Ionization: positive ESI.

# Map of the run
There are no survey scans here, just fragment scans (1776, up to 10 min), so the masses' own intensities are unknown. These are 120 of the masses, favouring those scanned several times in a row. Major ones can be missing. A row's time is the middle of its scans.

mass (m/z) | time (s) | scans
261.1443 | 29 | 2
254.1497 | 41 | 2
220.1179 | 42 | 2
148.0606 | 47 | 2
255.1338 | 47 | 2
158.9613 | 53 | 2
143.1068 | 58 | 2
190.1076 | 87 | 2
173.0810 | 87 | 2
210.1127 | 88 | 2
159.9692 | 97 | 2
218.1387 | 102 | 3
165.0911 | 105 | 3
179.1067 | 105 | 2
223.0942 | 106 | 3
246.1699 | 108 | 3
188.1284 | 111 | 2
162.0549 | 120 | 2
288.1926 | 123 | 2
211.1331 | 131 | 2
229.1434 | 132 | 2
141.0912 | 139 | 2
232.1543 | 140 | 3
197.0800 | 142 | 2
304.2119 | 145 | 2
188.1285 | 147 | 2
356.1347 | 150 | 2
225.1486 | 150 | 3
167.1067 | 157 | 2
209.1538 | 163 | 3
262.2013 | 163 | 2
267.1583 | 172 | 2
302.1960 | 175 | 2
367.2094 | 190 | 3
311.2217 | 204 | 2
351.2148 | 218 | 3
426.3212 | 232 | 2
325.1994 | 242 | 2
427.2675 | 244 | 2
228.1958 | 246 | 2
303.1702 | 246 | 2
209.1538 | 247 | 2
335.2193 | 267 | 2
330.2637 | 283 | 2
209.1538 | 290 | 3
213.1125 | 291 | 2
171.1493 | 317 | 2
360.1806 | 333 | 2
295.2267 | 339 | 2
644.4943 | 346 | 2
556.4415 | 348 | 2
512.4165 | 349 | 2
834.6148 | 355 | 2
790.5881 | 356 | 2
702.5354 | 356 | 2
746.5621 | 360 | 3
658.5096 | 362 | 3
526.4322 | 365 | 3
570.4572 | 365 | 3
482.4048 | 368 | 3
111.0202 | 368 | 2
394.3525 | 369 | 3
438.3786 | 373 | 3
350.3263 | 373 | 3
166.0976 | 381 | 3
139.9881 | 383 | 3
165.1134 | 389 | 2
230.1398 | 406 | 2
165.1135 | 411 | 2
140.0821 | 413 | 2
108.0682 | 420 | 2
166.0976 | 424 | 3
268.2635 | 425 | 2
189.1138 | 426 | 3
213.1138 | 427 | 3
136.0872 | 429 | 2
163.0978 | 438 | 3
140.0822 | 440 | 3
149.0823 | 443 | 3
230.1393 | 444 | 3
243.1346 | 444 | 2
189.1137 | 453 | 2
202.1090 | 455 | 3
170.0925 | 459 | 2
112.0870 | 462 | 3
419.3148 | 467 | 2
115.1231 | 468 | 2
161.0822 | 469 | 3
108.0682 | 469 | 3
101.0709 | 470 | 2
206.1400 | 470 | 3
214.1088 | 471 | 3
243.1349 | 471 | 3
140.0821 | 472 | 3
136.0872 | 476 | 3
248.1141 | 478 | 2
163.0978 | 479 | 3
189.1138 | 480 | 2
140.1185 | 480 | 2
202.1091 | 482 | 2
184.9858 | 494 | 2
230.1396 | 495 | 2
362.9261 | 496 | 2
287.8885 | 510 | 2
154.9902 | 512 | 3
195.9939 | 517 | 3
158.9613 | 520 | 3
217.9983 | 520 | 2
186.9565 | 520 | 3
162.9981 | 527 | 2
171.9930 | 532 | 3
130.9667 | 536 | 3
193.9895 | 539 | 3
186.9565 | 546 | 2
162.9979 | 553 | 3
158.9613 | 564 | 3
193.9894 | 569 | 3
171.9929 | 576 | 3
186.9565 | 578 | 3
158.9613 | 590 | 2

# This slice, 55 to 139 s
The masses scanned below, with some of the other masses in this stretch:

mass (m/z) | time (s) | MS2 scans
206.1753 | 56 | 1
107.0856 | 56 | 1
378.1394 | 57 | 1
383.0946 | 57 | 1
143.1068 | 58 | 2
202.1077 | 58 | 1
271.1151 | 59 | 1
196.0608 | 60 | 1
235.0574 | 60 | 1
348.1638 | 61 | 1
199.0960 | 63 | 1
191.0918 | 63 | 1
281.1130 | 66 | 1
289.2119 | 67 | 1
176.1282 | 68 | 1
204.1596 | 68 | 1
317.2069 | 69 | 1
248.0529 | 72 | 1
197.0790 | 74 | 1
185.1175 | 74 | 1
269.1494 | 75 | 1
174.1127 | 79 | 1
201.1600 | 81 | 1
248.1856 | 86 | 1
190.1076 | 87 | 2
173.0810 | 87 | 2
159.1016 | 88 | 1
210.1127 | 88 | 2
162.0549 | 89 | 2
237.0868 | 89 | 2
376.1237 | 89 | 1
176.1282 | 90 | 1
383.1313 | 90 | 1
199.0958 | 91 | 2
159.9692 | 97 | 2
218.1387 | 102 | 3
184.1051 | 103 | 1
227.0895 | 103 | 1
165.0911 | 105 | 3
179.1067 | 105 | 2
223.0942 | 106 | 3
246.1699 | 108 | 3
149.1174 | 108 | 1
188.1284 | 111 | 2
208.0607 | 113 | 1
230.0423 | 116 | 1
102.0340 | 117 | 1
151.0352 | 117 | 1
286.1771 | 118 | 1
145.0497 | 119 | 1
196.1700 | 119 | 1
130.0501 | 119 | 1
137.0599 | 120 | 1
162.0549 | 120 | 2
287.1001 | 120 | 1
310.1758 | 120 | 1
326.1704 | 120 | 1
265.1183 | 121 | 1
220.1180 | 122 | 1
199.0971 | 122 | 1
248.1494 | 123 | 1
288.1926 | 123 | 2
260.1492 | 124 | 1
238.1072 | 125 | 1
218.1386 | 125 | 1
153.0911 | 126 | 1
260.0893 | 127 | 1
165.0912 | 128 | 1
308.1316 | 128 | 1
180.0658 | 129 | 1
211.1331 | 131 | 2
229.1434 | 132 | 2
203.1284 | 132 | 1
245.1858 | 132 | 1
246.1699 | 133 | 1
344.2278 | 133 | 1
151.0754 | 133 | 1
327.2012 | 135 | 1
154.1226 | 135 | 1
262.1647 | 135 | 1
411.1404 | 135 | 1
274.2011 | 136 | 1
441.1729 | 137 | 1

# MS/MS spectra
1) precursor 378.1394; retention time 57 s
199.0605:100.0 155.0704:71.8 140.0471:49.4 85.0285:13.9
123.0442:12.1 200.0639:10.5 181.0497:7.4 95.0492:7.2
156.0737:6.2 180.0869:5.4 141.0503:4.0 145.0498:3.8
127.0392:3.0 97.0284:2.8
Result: [M+NH4]+ of C15H20O10: Glucosyringic acid, COc1cc(C(=O)O)cc(OC)c1OC1OC(CO)C(O)C(O)C1O, or an isomer much like it. Estimated probability 0.94. Class: Tannins.
Candidates for C15H20O10 [M+NH4]+, with the chance of each:
- Glucosyringic acid, COc1cc(C(=O)O)cc(OC)c1OC1OC(CO)C(O)C(O)C1O: 40%
- Benzoic acid + 1O, 2MeO, O-Hex, COc1cc(C(=O)OC2OC(CO)C(O)C(O)C2O)cc(OC)c1O: 12%
- other: 48%
Peak formulas, by exact mass:
- 199.0605 = C9H11O5+ (loss of C6H13NO5)
- 181.0497 = C9H9O4+ (loss of C6H15NO6)
- 180.0869 = C6H14NO5+ (loss of C9H10O5)
- 155.0704 = C8H11O3+
- 140.0471 = C7H8O3+•
- 123.0442 = C7H7O2+
- 95.0492 = C6H7O+
- 85.0285 = C4H5O2+

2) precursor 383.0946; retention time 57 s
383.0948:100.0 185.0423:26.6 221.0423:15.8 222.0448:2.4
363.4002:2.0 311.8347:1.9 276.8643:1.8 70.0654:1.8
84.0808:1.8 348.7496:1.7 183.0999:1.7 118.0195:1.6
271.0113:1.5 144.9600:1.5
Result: Elutes with scan 1, and together they fit one molecule, C15H20O10, as [M+NH4]+ there and [M+Na]+ here. That would make the ion C15H20NaO10+.
Peak formulas, by exact mass:
- 383.0948 = C15H20NaO10+ precursor
- 221.0423 = C9H10NaO5+ (loss of C6H10O5)
- 185.0423 = C6H10NaO5+ (loss of C9H10O5)
- 183.0999 = C8H16NaO3+ (loss of C7H4O7)

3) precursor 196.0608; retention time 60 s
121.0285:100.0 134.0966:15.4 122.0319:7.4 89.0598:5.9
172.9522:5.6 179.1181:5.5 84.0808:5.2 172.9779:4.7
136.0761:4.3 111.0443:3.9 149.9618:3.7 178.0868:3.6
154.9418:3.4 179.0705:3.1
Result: Composition C9H10NO4+; not identified further. Estimated probability 1.00. Class: Carboxylic acids and derivatives.
Peak formulas, by exact mass:
- 121.0285 = C7H5O2+ (loss of C2H5NO2)

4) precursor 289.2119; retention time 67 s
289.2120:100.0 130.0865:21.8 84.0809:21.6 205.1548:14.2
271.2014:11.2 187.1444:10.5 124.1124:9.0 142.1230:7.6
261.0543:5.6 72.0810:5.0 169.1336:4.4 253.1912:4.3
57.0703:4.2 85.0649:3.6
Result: C14H29N2O4+; most likely C14H28N2O4 as [M+H]+. No structure assigned. Estimated probability 0.94.
Peak formulas, by exact mass:
- 289.2120 = C14H29N2O4+ precursor
- 271.2014 = C14H27N2O3+ (loss of H2O)
- 253.1912 = C14H25N2O2+ (loss of 2 H2O)
- 205.1548 = C9H21N2O3+ (loss of C5H8O)
- 187.1444 = C9H19N2O2+ (loss of C5H10O2)
- 169.1336 = C9H17N2O+ (loss of C5H12O3)
- 142.1230 = C8H16NO+ (loss of C6H13NO3)
- 130.0865 = C6H12NO2+ (loss of C8H17NO2)
- 124.1124 = C8H14N+ (loss of C6H15NO4)
- 85.0649 = C5H9O+
- 84.0809 = C5H10N+
- 72.0810 = C4H10N+
- 57.0703 = C4H9+

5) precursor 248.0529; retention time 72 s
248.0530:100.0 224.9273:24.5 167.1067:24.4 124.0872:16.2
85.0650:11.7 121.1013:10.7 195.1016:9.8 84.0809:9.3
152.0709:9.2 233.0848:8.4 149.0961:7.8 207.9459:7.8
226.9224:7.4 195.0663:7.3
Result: Best ion formula, uncertain: C10H11NNaO5+. This ion alone may not settle the call.

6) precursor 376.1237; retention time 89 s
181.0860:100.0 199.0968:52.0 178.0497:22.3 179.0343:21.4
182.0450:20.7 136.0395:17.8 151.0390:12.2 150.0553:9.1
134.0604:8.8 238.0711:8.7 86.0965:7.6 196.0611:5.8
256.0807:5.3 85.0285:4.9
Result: Composition C15H22NO10+; not identified further. Estimated probability 0.99.
Peak formulas, by exact mass:
- 238.0711 = C11H12NO5+ (loss of C4H10O5)
- 199.0968 = C10H15O4+ (loss of C5H7NO6)
- 196.0611 = C9H10NO4+ (loss of C6H12O6)
- 182.0450 = C8H8NO4+ (loss of C7H14O6)
- 181.0860 = C10H13O3+ (loss of C5H9NO7)
- 179.0343 = C9H7O4+ (loss of C6H15NO6)
- 178.0497 = C9H8NO3+ (loss of C6H14O7)
- 151.0390 = C8H7O3+
- 150.0553 = C8H8NO2+
- 136.0395 = C7H6NO2+
- 134.0604 = C8H8NO+
- 86.0965 = C5H12N+
- 85.0285 = C4H5O2+

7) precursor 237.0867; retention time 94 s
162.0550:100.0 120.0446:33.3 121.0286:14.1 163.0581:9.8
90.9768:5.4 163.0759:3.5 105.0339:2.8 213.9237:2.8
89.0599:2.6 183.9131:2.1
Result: [M+H]+ of C11H12N2O4, probably 2-[(4-acetamidobenzoyl)amino]acetic acid, CC(=O)Nc1ccc(C(=O)NCC(=O)O)cc1. Estimated probability 0.71. Class: Benzene and substituted derivatives.
Candidates for C11H12N2O4 [M+H]+, with the chance of each:
- 2-[(4-acetamidobenzoyl)amino]acetic acid, CC(=O)Nc1ccc(C(=O)NCC(=O)O)cc1: 71%
- other: 29%
Peak formulas, by exact mass:
- 162.0550 = C9H8NO2+ (loss of C2H5NO2)
- 121.0286 = C7H5O2+ (loss of C4H8N2O2)
- 120.0446 = C7H6NO+ (loss of C4H7NO3)

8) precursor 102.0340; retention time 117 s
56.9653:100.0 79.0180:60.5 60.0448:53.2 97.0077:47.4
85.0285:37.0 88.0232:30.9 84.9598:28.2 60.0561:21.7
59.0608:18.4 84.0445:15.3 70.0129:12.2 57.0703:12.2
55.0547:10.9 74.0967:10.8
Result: No formula scored well. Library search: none.

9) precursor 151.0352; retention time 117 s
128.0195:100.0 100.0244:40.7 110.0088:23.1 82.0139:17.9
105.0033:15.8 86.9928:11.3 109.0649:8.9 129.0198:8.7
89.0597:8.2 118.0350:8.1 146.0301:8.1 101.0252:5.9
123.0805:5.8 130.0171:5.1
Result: Likely magnesium adduct ion: MgC5H7N2O2+. Estimated probability 0.79.

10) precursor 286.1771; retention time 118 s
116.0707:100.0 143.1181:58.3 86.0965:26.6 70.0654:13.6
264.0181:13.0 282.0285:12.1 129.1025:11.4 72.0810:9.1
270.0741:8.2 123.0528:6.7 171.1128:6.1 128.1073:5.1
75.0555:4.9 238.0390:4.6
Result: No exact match. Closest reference: H-Ile-Pro-OH, CCC(C)C(N)C(=O)N1CCCC1C(=O)O ([M+H]+ 229.1547), shifted by +57.0215 (+C2H3NO). Formula C13H23N3O4, [M+H]+. The link is tentative.
Peak formulas, by exact mass:
- 143.1181 = C7H15N2O+ (loss of C6H9NO3)
- 129.1025 = C6H13N2O+ (loss of C7H11NO3)
- 116.0707 = C5H10NO2+ (loss of C8H14N2O2)
- 86.0965 = C5H12N+
- 72.0810 = C4H10N+
- 70.0654 = C4H8N+

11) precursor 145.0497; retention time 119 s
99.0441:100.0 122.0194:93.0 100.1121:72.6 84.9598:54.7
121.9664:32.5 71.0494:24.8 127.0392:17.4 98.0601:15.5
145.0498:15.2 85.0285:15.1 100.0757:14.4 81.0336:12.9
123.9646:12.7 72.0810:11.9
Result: Composition C6H9O4+; not identified further. Much of the strong signal is not assigned to this ion.

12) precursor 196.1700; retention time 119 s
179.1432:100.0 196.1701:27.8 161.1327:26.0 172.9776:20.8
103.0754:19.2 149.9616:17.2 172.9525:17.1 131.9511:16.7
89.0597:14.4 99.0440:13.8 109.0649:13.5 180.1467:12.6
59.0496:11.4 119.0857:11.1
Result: Best ion formula, uncertain: C12H22NO+. Estimated probability 0.77.
Candidates for C12H21NO [M+H]+, with the chance of each:
- 3-Amino-5,7-dimethyl-1-adamantanol, CC12CC3(C)CC(N)(C1)CC(O)(C2)C3: 10%
- 3-(1-aminoethyl)adamantan-1-ol, CC(N)C12CC3CC(CC(O)(C3)C1)C2: 5%
- other: 85%
Peak formulas, by exact mass:
- 196.1701 = C12H22NO+ precursor
- 179.1432 = C12H19O+ (loss of NH3)
- 161.1327 = C12H17+ (loss of H2O + NH3)
- 119.0857 = C9H11+
- 109.0649 = C7H9O+ (loss of C5H13N)
- 59.0496 = C3H7O+ (loss of C9H15N)

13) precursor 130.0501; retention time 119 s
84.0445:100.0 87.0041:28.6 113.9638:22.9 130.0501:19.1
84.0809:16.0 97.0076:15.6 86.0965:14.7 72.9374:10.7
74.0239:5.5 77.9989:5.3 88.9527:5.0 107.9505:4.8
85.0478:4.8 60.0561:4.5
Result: Composition C5H8NO3+; not identified further. May be an in-source fragment.

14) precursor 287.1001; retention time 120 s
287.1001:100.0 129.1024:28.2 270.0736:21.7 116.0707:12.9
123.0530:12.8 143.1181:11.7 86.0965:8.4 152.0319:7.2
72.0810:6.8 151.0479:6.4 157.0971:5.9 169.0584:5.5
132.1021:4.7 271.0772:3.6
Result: [M+Na]+ of C13H16N2O4, probably Phenylacetylglutamine, NC(=O)CCC(NC(=O)Cc1ccccc1)C(=O)O. Estimated probability 0.88. Class: Carboxylic acids and derivatives.
Candidates for C13H16N2O4 [M+Na]+, with the chance of each:
- Phenylacetylglutamine, NC(=O)CCC(NC(=O)Cc1ccccc1)C(=O)O: 88%
- other: 12%
Peak formulas, by exact mass:
- 287.1001 = C13H16N2NaO4+ precursor
- 270.0736 = C13H13NNaO4+ (loss of NH3)
- 169.0584 = C5H10N2NaO3+ (loss of C8H6O)
- 157.0971 = C7H13N2O2+ (loss of C6H3NaO2)
- 152.0319 = C5H7NNaO3+ (loss of C8H9NO)
- 151.0479 = C5H8N2NaO2+ (loss of C8H8O2)
- 129.1024 = C6H13N2O+ (loss of C7H3NaO3)
- 123.0530 = C4H8N2NaO+ (loss of C9H8O3)
- 116.0707 = C5H10NO2+ (loss of C8H6NNaO2)
- 86.0965 = C5H12N+
- 72.0810 = C4H10N+

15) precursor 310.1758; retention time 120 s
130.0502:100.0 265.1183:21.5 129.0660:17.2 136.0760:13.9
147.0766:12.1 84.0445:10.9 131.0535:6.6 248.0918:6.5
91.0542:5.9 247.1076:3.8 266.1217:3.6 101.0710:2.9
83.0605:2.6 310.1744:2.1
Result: Best ion formula, uncertain: C15H24N3O4+. Estimated probability 0.89. Class: Carboxylic acids and derivatives.
Peak formulas, by exact mass:
- 310.1744 = C15H24N3O4+ precursor
- 265.1183 = C13H17N2O4+ (loss of C2H7N)
- 147.0766 = C5H11N2O3+ (loss of C10H13NO)
- 136.0760 = C8H10NO+ (loss of C7H14N2O3)
- 130.0502 = C5H8NO3+ (loss of C10H16N2O)
- 129.0660 = C5H9N2O2+ (loss of C10H15NO2)
- 91.0542 = C7H7+
- 84.0445 = C4H6NO+

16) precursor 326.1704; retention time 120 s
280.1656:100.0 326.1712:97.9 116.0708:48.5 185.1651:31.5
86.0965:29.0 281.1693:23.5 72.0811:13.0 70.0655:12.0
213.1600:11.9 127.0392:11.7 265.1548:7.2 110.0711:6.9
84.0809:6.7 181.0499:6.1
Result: C15H24N3O5+; most likely C15H23N3O5 as [M+H]+. No structure assigned. Estimated probability 0.79.
Peak formulas, by exact mass:
- 326.1712 = C15H24N3O5+ precursor
- 280.1656 = C14H22N3O3+ (loss of CH2O2)
- 265.1548 = C14H21N2O3+ (loss of CH3NO2)
- 213.1600 = C11H21N2O2+ (loss of C4H3NO3)
- 185.1651 = C10H21N2O+ (loss of C5H3NO4)
- 181.0499 = C9H9O4+ (loss of C6H15N3O)
- 127.0392 = C6H7O3+ (loss of C9H17N3O2)
- 116.0708 = C5H10NO2+
- 110.0711 = C5H8N3+
- 86.0965 = C5H12N+
- 84.0809 = C5H10N+
- 72.0811 = C4H10N+
- 70.0655 = C4H8N+

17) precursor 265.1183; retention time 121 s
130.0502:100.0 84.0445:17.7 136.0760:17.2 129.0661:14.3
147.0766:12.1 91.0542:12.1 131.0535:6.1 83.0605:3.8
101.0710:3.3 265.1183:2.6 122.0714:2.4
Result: Comes out with scan 14, and together they fit one molecule, C13H16N2O4, as [M+Na]+ there and [M+H]+ here. Putatively Phenylacetylglutamine (C13H16N2O4, [M+H]+): NC(=O)CCC(NC(=O)Cc1ccccc1)C(=O)O. Belongs to Organic acids and derivatives > Carboxylic acids and derivatives.
Peak formulas, by exact mass:
- 265.1183 = C13H17N2O4+ precursor
- 147.0766 = C5H11N2O3+ (loss of C8H6O)
- 136.0760 = C8H10NO+ (loss of C5H7NO3)
- 130.0502 = C5H8NO3+ (loss of C8H9NO)
- 129.0661 = C5H9N2O2+ (loss of C8H8O2)
- 101.0710 = C4H9N2O+ (loss of C9H8O3)
- 91.0542 = C7H7+ benzyl/tropylium
- 84.0445 = C4H6NO+ (loss of C9H11NO3)
- 83.0605 = C4H7N2+ (loss of C9H10O4)

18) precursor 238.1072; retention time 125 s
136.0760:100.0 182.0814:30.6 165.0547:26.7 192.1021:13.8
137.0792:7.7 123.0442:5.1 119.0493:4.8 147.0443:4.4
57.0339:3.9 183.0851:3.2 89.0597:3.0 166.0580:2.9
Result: Level 2: C12H15NO4 | [M+H]+ | CCC(=O)NC(Cc1ccc(O)cc1)C(=O)O.
Peak formulas, by exact mass:
- 192.1021 = C11H14NO2+ (loss of CH2O2)
- 182.0814 = C9H12NO3+ (loss of C3H4O)
- 165.0547 = C9H9O3+ (loss of C3H7NO)
- 147.0443 = C9H7O2+ (loss of C3H9NO2)
- 136.0760 = C8H10NO+ tyrosine immonium
- 123.0442 = C7H7O2+ (loss of C5H9NO2)
- 119.0493 = C8H7O+ (loss of C4H9NO3)
- 89.0597 = C4H9O2+ (loss of C8H7NO2)
- 57.0339 = C3H5O+ (loss of C9H11NO3)

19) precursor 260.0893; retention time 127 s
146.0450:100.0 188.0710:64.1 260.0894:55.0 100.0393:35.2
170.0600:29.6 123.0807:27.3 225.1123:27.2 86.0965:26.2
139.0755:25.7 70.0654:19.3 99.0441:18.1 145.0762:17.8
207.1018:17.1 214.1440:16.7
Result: Elutes with scan 18, and the two masses fit one molecule, C12H15NO4, as [M+H]+ there and [M+Na]+ here. Going by this scan only: Tentatively 3-(4-hydroxyphenyl)-2-(propanoylamino)propanoic acid, CCC(=O)NC(Cc1ccc(O)cc1)C(=O)O (C12H15NO4, [M+Na]+). This ion alone may not settle the call. Estimated probability 0.69.
Peak formulas, by exact mass:
- 260.0894 = C12H15NNaO4+ precursor
- 207.1018 = C12H15O3+ (loss of NNaO)
- 188.0710 = C11H10NO2+
- 170.0600 = C11H8NO+
- 146.0450 = C5H8NO4+ (loss of C7H7Na)
- 139.0755 = C8H11O2+ (loss of C4H4NNaO2)
- 123.0807 = C8H11O+ (loss of C4H4NNaO3)
- 100.0393 = C4H6NO2+ (loss of C8H9NaO2)
- 99.0441 = C5H7O2+ (loss of C7H8NNaO2)
- 86.0965 = C5H12N+ (loss of C7H3NaO4)
- 70.0654 = C4H8N+ (loss of C8H7NaO4)

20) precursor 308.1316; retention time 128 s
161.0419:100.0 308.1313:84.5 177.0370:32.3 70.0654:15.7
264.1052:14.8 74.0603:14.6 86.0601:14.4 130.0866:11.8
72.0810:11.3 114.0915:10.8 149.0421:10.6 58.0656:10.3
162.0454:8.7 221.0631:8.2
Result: C16H22NO3S+; most likely C16H21NO3S as [M+H]+. No structure assigned. Estimated probability 0.90. Class: Benzothiophenes.
Peak formulas, by exact mass:
- 308.1313 = C16H22NO3S+ precursor
- 264.1052 = C14H18NO2S+ (loss of C2H4O)
- 221.0631 = C12H13O2S+ (loss of C4H9NO)
- 177.0370 = C10H9OS+ (loss of C6H13NO2)
- 161.0419 = C10H9S+ (loss of C6H13NO3)
- 149.0421 = C9H9S+ (loss of C7H13NO3)
- 130.0866 = C6H12NO2+ (loss of C10H10OS)
- 114.0915 = C6H12NO+ (loss of C10H10O2S)
- 86.0601 = C4H8NO+
- 74.0603 = C3H8NO+
- 72.0810 = C4H10N+
- 70.0654 = C4H8N+
- 58.0656 = C3H8N+

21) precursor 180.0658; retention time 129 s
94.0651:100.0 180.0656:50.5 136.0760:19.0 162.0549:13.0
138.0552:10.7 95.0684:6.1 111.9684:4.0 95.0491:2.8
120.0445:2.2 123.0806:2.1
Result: Neutral formula C9H9NO3 ([M+H]+); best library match 4-Acetamidobenzoic acid, SMILES CC(=O)Nc1ccc(C(=O)O)cc1. Compound class: Benzene and substituted derivatives.
Peak formulas, by exact mass:
- 180.0656 = C9H10NO3+ precursor
- 162.0549 = C9H8NO2+ (loss of H2O)
- 138.0552 = C7H8NO2+ (loss of C2H2O)
- 136.0760 = C8H10NO+ (loss of CO2)
- 120.0445 = C7H6NO+ (loss of C2H4O2)
- 94.0651 = C6H8N+ (loss of C3H2O3)

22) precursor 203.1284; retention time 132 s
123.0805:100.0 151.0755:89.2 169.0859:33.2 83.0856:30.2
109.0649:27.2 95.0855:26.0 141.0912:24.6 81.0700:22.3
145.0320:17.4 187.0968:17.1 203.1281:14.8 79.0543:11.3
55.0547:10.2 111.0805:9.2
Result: Composition C10H19O4+; not identified further. Estimated probability 0.98.
Peak formulas, by exact mass:
- 203.1281 = C10H19O4+ precursor
- 187.0968 = C9H15O4+ (loss of CH4)
- 169.0859 = C9H13O3+
- 151.0755 = C9H11O2+
- 141.0912 = C8H13O2+ (loss of C2H6O2)
- 123.0805 = C8H11O+
- 111.0805 = C7H11O+ (loss of C3H8O3)
- 109.0649 = C7H9O+
- 95.0855 = C7H11+ (loss of C3H8O4)
- 83.0856 = C6H11+ (loss of C4H8O4)
- 81.0700 = C6H9+ (loss of C4H10O4)
- 79.0543 = C6H7+
- 55.0547 = C4H7+ (loss of C6H12O4)

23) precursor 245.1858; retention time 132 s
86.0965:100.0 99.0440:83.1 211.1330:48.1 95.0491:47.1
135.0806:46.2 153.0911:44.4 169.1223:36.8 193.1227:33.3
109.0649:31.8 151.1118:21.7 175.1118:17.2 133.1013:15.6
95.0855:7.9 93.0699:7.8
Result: C12H25N2O3+; most likely C12H24N2O3 as [M+H]+. No structure assigned. Estimated probability 0.98. Class: Carboxylic acids and derivatives.
Candidates for C12H24N2O3 [M+H]+, with the chance of each:
- H-Leu-Ile-OH, CCC(C)C(NC(=O)C(N)CC(C)C)C(=O)O: 6%
- Leucylleucine, CC(C)CC(N)C(=O)NC(CC(C)C)C(=O)O: 5%
- other: 89%
Peak formulas, by exact mass:
- 169.1223 = C10H17O2+ (loss of C2H8N2O)
- 153.0911 = C9H13O2+
- 151.1118 = C10H15O+
- 135.0806 = C9H11O+
- 133.1013 = C10H13+
- 109.0649 = C7H9O+
- 99.0440 = C5H7O2+ (loss of C7H18N2O)
- 95.0855 = C7H11+ (loss of C5H14N2O3)
- 95.0491 = C6H7O+
- 93.0699 = C7H9+
- 86.0965 = C5H12N+ (loss of C7H13NO3)

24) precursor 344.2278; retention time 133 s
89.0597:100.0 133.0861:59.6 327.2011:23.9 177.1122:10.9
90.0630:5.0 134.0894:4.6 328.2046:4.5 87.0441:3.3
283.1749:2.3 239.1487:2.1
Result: [M+NH4]+ of C14H30O8: heptaethylene glycol, OCCOCCOCCOCCOCCOCCOCCO. Estimated probability 0.96. Class: Organooxygen compounds.
Candidates for C14H30O8 [M+NH4]+, with the chance of each:
- heptaethylene glycol, OCCOCCOCCOCCOCCOCCOCCO: 96%
- other: 4%
Peak formulas, by exact mass:
- 327.2011 = C14H31O8+ (loss of NH3)
- 177.1122 = C8H17O4+
- 133.0861 = C6H13O3+
- 89.0597 = C4H9O2+

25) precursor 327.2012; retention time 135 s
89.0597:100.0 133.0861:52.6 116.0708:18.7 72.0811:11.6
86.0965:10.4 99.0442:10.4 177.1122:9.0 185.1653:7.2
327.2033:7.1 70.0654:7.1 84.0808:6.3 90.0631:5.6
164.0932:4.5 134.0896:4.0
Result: Comes out with scan 24, and together they fit one molecule, C14H30O8, as [M+NH4]+ there and [M+H]+ here. Going by this scan only: Small ions: 133.0861 C6H13O3+, 116.0708 C5H10NO2+, 99.0442 C5H7O2+, 89.0597 C4H9O2+, 86.0965 C5H12N+, 84.0808 C5H10N+, 72.0811 C4H10N+, 70.0654 C4H8N+. Possible markers: 133.0861 (polyethylene glycol unit), 89.0597 (polyethylene glycol unit). No formula scored well. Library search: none.

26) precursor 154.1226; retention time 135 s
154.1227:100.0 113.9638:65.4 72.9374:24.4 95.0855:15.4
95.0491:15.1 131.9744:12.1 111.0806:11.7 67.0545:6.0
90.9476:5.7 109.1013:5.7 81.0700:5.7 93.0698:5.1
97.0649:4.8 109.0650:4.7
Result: Composition C9H16NO+; not identified further.

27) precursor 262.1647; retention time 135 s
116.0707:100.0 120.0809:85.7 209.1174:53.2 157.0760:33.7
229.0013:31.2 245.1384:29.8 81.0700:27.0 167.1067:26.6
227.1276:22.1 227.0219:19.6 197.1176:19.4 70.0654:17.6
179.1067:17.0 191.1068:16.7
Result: Best ion formula, uncertain: C12H24NO5+. Estimated probability 0.59.
Peak formulas, by exact mass:
- 245.1384 = C12H21O5+ (loss of NH3)
- 227.1276 = C12H19O4+ (loss of H2O + NH3)
- 209.1174 = C12H17O3+ (loss of 2 H2O + NH3)
- 197.1176 = C11H17O3+
- 191.1068 = C12H15O2+
- 179.1067 = C11H15O2+
- 167.1067 = C10H15O2+
- 120.0809 = C8H10N+
- 116.0707 = C5H10NO2+ (loss of C7H14O3)
- 81.0700 = C6H9+ (loss of C6H15NO5)
- 70.0654 = C4H8N+ (loss of C8H16O5)

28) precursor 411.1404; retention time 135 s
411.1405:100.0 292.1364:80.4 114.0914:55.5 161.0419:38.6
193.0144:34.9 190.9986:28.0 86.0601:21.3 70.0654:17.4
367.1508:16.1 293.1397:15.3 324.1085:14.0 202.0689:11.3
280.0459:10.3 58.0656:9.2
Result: C19H27N2O4S2+; most likely C19H26N2O4S2 as [M+H]+. No structure assigned. Estimated probability 0.78.
Peak formulas, by exact mass:
- 411.1405 = C19H27N2O4S2+ precursor
- 367.1508 = C18H27N2O2S2+ (loss of CO2)
- 324.1085 = C16H22NO2S2+ (loss of C3H5NO2)
- 292.1364 = C16H22NO2S+ (loss of C3H5NO2S)
- 280.0459 = C13H14NO2S2+ (loss of C6H13NO2)
- 202.0689 = C12H12NS+
- 193.0144 = C10H9S2+
- 190.9986 = C10H7S2+
- 161.0419 = C10H9S+
- 114.0914 = C6H12NO+
- 86.0601 = C4H8NO+
- 70.0654 = C4H8N+
- 58.0656 = C3H8N+

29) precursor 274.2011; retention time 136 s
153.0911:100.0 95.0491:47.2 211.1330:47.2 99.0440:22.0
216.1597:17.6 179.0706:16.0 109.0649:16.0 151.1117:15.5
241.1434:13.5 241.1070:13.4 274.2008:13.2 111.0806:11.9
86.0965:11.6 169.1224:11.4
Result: Best ion formula, uncertain: C14H28NO4+. Estimated probability 0.69.
Peak formulas, by exact mass:
- 274.2008 = C14H28NO4+ precursor
- 216.1597 = C11H22NO3+ (loss of C3H6O)
- 211.1330 = C12H19O3+
- 169.1224 = C10H17O2+ (loss of C4H11NO2)
- 111.0806 = C7H11O+ (loss of C7H17NO3)
- 109.0649 = C7H9O+
- 99.0440 = C5H7O2+ (loss of C9H21NO2)
- 95.0491 = C6H7O+

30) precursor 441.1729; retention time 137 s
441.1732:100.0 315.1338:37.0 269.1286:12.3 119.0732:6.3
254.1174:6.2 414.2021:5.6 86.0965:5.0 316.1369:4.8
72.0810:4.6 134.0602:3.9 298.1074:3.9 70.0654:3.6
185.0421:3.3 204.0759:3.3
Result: Small ions: 86.0965 C5H12N+, 72.0810 C4H10N+, 70.0654 C4H8N+. No formula scored well. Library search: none.

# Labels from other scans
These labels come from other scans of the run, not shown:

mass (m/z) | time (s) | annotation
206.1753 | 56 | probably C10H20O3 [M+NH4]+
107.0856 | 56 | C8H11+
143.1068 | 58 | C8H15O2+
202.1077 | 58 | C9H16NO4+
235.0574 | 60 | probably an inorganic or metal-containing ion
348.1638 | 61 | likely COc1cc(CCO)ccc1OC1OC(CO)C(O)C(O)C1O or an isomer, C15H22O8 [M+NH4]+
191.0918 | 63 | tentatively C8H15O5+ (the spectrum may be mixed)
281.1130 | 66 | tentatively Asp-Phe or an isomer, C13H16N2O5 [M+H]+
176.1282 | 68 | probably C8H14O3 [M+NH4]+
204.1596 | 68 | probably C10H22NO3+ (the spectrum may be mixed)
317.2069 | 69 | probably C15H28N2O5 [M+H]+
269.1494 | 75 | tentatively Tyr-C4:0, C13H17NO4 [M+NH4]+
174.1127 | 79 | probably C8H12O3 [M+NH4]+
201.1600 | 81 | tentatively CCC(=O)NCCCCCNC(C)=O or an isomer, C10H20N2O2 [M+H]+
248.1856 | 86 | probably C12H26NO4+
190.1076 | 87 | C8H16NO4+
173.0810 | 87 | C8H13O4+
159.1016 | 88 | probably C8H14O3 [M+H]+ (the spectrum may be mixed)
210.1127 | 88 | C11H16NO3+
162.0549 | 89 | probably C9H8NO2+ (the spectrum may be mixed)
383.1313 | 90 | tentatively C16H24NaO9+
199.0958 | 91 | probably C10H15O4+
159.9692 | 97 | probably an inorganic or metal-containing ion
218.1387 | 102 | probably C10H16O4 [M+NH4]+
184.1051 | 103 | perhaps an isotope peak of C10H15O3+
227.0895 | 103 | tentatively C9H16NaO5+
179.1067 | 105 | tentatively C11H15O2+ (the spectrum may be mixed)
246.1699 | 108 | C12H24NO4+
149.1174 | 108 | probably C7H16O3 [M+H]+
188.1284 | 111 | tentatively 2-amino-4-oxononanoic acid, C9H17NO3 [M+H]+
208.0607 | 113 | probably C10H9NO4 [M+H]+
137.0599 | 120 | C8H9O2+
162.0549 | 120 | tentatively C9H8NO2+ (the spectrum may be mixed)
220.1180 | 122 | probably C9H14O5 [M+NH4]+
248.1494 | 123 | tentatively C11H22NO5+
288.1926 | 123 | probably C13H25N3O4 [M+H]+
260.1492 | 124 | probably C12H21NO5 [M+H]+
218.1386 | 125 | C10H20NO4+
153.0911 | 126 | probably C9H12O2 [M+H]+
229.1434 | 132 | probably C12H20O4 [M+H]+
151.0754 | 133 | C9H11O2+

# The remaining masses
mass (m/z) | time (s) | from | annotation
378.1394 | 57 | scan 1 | Glucosyringic acid or an isomer, C15H20O10 [M+NH4]+
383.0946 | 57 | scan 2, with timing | probably [M+Na]+ of the molecule that gives 378.1394 (Glucosyringic acid or an isomer)
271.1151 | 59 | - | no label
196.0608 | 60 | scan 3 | C9H10NO4+
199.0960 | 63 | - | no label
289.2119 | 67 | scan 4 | probably C14H28N2O4 [M+H]+
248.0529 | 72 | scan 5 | tentatively C10H11NNaO5+
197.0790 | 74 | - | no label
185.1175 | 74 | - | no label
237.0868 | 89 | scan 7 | likely 2-[(4-acetamidobenzoyl)amino]acetic acid, C11H12N2O4 [M+H]+
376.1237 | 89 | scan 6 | C15H22NO10+
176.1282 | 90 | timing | probably [M+NH4]+ of the molecule that gives 159.1016 (C8H14O3)
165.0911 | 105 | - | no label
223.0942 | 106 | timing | probably [M+Na]+ of the molecule that gives 218.1387 (C10H16O4)
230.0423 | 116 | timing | probably [M+Na]+ of the molecule that gives 208.0607 (C10H9NO4)
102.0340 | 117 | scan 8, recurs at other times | no label (perhaps background, or a peak's tail)
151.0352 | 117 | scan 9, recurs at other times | probably a magnesium adduct ion (perhaps background, or a peak's tail)
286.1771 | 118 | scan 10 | probably C13H23N3O4 [M+H]+
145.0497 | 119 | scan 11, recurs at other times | probably C6H9O4+ (the spectrum may be mixed) (perhaps background, or a peak's tail)
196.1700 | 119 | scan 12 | tentatively C12H22NO+
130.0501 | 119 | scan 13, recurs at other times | probably C5H8NO3+ (perhaps background, or a peak's tail)
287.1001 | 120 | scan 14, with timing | probably [M+Na]+ of the molecule that gives 265.1183 (putatively Phenylacetylglutamine)
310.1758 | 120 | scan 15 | tentatively C15H24N3O4+
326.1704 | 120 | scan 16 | probably C15H23N3O5 [M+H]+
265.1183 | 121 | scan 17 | putatively Phenylacetylglutamine, C13H16N2O4 [M+H]+
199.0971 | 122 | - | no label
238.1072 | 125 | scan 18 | putatively CCC(=O)NC(Cc1ccc(O)cc1)C(=O)O, C12H15NO4 [M+H]+
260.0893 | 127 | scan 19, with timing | tentatively 3-(4-hydroxyphenyl)-2-(propanoylamino)propanoic acid, C12H15NO4 [M+Na]+, though it may just be [M+Na]+ of the molecule that gives 238.1072 (putatively CCC(=O)NC(Cc1ccc(O)cc1)C(=O)O)
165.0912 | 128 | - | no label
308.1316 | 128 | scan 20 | probably C16H21NO3S [M+H]+
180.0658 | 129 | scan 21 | putatively 4-Acetamidobenzoic acid, C9H9NO3 [M+H]+
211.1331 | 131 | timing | probably [M+H-H2O]+ of the molecule that gives 229.1434 (C12H20O4)
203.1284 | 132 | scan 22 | C10H19O4+
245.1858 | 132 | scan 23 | probably C12H24N2O3 [M+H]+
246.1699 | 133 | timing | probably [M+NH4]+ of the molecule that gives 229.1434 (C12H20O4)
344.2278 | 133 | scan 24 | heptaethylene glycol, C14H30O8 [M+NH4]+, usually a lab contaminant
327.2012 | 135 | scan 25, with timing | probably [M+H]+ of the molecule that gives 344.2278 (heptaethylene glycol), usually a lab contaminant
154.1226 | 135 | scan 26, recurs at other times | probably C9H16NO+ (perhaps background, or a peak's tail)
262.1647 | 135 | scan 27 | tentatively C12H24NO5+
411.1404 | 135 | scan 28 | probably C19H26N2O4S2 [M+H]+
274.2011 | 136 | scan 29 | tentatively C14H28NO4+
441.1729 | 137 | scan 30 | no label

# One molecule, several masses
- At 57 s, 2 masses probably come from one molecule, Glucosyringic acid or an isomer (C15H20O10): 378.1394 [M+NH4]+ and 383.0946 [M+Na]+.
- At 88 s, 2 masses probably come from one molecule, C8H14O3: 159.1016 [M+H]+ and 176.1282 [M+NH4]+.
- At 102 s, 2 masses probably come from one molecule, C10H16O4: 218.1387 [M+NH4]+ and 223.0942 [M+Na]+.
- At 113 s, 2 masses probably come from one molecule, C10H9NO4: 208.0607 [M+H]+ and 230.0423 [M+Na]+.
- At 121 s, 2 masses probably come from one molecule, putatively Phenylacetylglutamine (C13H16N2O4): 265.1183 [M+H]+ and 287.1001 [M+Na]+.
- At 132 s, 3 masses probably come from one molecule, C12H20O4: 229.1434 [M+H]+, 246.1699 [M+NH4]+ and 211.1331 [M+H-H2O]+.
- At 133 s, 2 masses probably come from one molecule, heptaethylene glycol (C14H30O8), usually a lab contaminant: 344.2278 [M+NH4]+ and 327.2012 [M+H]+.